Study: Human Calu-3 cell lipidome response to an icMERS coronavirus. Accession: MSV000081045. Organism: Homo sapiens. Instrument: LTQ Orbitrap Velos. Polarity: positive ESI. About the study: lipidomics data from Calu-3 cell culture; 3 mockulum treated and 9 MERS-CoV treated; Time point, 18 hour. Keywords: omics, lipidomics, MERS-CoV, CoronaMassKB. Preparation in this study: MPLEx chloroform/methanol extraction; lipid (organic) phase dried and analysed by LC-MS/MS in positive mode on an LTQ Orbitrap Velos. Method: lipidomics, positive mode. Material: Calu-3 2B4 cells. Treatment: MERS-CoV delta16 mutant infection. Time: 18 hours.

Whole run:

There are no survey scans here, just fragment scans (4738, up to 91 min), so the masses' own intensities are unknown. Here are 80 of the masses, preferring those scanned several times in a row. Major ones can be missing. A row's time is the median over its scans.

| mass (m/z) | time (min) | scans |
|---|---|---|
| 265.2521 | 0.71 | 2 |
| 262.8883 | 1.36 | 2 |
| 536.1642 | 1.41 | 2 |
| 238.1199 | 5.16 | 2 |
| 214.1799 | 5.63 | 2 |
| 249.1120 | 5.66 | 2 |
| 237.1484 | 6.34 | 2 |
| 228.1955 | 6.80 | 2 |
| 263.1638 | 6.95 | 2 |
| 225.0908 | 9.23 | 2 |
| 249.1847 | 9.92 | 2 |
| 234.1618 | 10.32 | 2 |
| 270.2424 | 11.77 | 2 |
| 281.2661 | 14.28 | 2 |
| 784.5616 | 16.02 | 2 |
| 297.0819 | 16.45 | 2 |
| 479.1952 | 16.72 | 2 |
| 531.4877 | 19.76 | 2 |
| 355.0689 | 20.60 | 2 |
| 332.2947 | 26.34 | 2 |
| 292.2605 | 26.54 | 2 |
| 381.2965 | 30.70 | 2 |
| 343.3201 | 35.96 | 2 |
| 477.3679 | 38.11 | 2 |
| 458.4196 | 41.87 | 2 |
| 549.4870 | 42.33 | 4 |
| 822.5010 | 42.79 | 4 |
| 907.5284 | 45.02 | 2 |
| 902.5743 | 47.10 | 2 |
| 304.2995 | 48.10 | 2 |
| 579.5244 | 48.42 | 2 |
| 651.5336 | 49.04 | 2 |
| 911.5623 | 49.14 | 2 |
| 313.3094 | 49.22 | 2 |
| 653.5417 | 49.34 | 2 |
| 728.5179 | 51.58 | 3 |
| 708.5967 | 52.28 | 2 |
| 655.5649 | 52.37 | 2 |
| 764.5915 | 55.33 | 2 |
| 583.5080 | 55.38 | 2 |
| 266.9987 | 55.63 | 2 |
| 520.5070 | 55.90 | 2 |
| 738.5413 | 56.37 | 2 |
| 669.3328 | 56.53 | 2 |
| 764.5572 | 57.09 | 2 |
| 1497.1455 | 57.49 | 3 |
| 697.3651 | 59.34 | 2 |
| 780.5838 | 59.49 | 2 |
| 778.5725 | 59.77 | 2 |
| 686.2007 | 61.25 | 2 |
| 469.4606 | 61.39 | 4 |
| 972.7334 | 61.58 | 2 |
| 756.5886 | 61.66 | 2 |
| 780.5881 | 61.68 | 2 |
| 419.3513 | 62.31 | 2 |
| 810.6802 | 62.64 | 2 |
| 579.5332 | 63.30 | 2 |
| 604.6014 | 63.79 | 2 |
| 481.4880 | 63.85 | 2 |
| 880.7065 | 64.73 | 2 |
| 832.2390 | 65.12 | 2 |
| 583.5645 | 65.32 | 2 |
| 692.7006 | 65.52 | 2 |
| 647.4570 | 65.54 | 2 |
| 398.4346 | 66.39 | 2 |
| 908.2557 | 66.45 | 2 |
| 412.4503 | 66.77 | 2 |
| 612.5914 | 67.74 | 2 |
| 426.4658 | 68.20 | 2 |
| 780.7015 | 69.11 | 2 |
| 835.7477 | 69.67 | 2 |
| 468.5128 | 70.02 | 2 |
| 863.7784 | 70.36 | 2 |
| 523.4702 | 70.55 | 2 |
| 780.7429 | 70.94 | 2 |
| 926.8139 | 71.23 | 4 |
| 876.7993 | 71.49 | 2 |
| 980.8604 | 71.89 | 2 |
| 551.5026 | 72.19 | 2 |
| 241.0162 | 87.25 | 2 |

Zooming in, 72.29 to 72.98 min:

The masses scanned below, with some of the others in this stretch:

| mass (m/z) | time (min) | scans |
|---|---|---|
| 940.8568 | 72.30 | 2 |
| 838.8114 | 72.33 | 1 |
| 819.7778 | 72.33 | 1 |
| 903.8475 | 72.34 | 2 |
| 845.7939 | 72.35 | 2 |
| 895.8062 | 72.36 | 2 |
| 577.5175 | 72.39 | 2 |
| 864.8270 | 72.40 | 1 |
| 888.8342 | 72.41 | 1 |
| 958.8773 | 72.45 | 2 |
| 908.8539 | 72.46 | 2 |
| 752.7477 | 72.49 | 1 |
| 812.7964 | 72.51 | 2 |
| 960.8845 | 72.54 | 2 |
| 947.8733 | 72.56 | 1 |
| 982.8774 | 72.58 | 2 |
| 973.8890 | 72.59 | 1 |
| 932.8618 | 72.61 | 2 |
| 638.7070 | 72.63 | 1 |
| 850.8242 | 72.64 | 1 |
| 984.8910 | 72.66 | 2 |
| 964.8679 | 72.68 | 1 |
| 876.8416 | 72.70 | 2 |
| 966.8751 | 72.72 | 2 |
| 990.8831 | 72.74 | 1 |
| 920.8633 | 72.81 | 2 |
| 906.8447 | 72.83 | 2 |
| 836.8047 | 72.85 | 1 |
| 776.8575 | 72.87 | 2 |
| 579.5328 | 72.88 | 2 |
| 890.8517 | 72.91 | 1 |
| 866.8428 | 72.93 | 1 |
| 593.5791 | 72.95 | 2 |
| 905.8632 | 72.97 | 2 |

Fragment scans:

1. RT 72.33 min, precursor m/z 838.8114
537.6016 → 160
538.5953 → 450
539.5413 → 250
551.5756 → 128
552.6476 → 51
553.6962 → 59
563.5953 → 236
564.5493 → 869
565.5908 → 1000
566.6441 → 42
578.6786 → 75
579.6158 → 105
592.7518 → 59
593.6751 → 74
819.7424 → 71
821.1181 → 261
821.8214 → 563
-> Tentative composition C53H106NO5+. What was isolated is the M+2 isotope of that ion. Estimated probability 0.75.

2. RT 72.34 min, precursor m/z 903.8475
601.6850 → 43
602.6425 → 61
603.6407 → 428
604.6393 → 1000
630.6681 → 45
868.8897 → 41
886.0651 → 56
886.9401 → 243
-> Tentative composition C57H111N2O5+. This ion alone may not settle the call. Estimated probability 0.57.
Annotated peaks: 604.6393 C41H82NO+

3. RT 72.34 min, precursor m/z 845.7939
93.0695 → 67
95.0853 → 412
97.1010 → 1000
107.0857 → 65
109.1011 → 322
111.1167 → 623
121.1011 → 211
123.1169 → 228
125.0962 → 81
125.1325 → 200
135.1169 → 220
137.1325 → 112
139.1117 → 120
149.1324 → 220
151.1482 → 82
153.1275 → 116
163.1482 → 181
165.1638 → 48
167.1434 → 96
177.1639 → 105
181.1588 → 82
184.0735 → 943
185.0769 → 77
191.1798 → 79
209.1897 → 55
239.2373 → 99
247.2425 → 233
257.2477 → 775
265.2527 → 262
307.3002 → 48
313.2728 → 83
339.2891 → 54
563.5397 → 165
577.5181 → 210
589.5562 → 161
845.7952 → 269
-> Fragments with one fitting formula: 167.1434 C11H19O+, 163.1482 C12H19+, 153.1275 C10H17O+, 151.1482 C11H19+, 149.1324 C11H17+, 139.1117 C9H15O+, 137.1325 C10H17+, 135.1169 C10H15+, 125.1325 C9H17+, 125.0962 C8H13O+, 123.1169 C9H15+, 121.1011 C9H13+, 111.1167 C8H15+, 109.1011 C8H13+, 107.0857 C8H11+, 97.1010 C7H13+, 95.0853 C7H11+, 93.0695 C7H9+. Formula: undetermined. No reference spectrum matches.

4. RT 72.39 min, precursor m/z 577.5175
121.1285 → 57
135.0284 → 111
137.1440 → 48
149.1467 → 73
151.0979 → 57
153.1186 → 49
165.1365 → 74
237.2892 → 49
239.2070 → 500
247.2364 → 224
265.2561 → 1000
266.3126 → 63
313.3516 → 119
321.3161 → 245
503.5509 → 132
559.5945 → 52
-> Tentative composition C37H69O4+. Some main peaks are unassigned, so the spectrum may be mixed.

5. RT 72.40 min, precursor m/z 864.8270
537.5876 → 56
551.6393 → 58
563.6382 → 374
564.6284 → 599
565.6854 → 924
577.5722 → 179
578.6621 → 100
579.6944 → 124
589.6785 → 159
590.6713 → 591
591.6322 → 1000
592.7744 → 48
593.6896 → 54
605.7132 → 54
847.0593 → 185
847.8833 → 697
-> Tentative composition C55H108NO5+. What was isolated is the M+2 isotope of that ion.

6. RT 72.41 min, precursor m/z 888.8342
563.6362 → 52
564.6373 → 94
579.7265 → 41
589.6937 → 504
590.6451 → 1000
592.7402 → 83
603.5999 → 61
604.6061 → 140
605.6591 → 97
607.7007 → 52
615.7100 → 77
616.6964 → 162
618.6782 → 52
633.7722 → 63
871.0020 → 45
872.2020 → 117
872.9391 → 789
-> Tentative composition C57H110NO5+. This scan alone may not settle the call.

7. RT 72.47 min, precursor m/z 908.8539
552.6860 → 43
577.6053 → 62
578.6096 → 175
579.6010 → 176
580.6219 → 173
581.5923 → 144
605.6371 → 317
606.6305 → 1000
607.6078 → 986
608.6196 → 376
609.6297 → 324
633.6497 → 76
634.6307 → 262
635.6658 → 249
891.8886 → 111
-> Composition C57H112NO6+; not identified further. What was isolated is the M+2 isotope of that ion.

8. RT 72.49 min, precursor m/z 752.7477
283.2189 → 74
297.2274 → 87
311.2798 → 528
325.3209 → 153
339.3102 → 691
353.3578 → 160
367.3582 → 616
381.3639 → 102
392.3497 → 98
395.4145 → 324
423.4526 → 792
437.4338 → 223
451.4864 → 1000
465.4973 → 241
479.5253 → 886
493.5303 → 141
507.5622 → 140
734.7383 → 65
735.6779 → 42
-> Tentative composition C48H98NO4+.

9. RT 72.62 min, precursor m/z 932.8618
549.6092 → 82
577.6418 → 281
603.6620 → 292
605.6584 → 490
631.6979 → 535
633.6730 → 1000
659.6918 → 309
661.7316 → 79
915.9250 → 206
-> Composition C59H114NO6+; not identified further. This scan alone may not settle the call.

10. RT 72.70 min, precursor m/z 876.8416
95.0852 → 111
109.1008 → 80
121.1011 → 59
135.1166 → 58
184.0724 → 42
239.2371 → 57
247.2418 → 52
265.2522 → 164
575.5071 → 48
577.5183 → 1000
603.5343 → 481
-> Fragments with one fitting formula: 135.1166 C10H15+, 121.1011 C9H13+, 109.1008 C8H13+, 95.0852 C7H11+. Formula: undetermined. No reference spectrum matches.

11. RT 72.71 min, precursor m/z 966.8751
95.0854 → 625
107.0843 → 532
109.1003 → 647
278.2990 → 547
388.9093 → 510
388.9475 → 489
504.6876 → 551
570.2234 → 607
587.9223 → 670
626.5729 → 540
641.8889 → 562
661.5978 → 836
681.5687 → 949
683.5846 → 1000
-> Tentative composition C63H114NO5+. What was isolated is the M+2 isotope of that ion. Estimated probability 0.63.

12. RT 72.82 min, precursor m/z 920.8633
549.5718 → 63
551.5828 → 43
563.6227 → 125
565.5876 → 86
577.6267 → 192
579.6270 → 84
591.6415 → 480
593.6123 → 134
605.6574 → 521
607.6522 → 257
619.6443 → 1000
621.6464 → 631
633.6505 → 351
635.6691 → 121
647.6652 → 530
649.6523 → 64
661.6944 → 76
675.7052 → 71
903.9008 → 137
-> Tentative composition C58H114NO6+. This scan alone may not settle the call.

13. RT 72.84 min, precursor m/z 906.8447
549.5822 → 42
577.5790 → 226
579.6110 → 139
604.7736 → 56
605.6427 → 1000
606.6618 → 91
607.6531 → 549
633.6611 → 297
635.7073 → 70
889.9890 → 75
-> Tentative composition C57H112NO6+. This scan alone may not settle the call.

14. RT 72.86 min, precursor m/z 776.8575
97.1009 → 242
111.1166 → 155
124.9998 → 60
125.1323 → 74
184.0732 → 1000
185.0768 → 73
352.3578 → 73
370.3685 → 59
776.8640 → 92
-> Fragments with one fitting formula: 125.1323 C9H17+, 111.1166 C8H15+, 97.1009 C7H13+. Formula: undetermined. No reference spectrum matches.

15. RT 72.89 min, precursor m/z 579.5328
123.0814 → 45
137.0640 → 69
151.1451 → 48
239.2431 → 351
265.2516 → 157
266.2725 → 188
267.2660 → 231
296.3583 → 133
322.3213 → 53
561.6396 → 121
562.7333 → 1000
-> Composition C37H71O4+; not identified further. This scan alone may not settle the call.

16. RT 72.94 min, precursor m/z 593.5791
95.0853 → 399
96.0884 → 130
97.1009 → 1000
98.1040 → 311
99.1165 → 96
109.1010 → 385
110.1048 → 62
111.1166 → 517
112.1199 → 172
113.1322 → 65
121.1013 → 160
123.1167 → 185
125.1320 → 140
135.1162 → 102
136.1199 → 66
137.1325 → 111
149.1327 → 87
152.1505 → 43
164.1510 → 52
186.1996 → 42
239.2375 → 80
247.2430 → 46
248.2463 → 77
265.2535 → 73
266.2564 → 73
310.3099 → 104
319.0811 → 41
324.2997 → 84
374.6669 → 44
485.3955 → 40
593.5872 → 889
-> Fragments with one fitting formula: 149.1327 C11H17+, 137.1325 C10H17+, 135.1162 C10H15+, 125.1320 C9H17+, 123.1167 C9H15+, 121.1013 C9H13+, 113.1322 C8H17+, 111.1166 C8H15+, 109.1010 C8H13+, 99.1165 C7H15+, 97.1009 C7H13+, 95.0853 C7H11+. Formula: undetermined. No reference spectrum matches.

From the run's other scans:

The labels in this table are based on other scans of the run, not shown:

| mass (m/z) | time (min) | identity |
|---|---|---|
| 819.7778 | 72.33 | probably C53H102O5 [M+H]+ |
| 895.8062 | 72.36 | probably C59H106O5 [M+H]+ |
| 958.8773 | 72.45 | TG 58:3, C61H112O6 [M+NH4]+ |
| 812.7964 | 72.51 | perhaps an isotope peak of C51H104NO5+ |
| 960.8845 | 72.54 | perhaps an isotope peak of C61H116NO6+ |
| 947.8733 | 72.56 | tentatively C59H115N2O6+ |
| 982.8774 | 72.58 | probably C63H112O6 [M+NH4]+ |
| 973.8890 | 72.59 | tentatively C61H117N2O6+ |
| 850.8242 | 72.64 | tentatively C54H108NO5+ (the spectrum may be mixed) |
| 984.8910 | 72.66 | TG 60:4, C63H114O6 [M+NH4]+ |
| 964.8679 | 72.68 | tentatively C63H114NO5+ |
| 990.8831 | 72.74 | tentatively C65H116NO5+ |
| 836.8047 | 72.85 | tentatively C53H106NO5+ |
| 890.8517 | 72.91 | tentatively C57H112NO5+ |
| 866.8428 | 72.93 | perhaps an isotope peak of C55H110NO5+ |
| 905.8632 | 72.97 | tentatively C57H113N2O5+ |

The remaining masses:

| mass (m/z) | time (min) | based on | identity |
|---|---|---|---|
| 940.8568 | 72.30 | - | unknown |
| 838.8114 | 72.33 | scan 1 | perhaps an isotope peak of C53H106NO5+ |
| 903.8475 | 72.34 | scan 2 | tentatively C57H111N2O5+ |
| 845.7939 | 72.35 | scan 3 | unknown |
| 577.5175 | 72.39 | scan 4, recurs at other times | tentatively C37H69O4+ (the spectrum may be mixed) (perhaps background, or a peak's tail) |
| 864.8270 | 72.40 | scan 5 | perhaps an isotope peak of C55H108NO5+ |
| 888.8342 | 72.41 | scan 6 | tentatively C57H110NO5+ |
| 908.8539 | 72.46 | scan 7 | perhaps an isotope peak of C57H112NO6+ |
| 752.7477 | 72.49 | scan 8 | tentatively C48H98NO4+ |
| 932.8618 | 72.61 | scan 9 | probably C59H114NO6+ |
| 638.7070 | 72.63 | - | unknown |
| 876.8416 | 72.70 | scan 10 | unknown |
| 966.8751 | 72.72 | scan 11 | perhaps an isotope peak of C63H114NO5+ |
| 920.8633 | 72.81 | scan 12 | tentatively C58H114NO6+ |
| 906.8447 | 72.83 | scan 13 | tentatively C57H112NO6+ |
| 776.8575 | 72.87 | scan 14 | unknown |
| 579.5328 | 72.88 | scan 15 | probably C37H71O4+ |
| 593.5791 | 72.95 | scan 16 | unknown |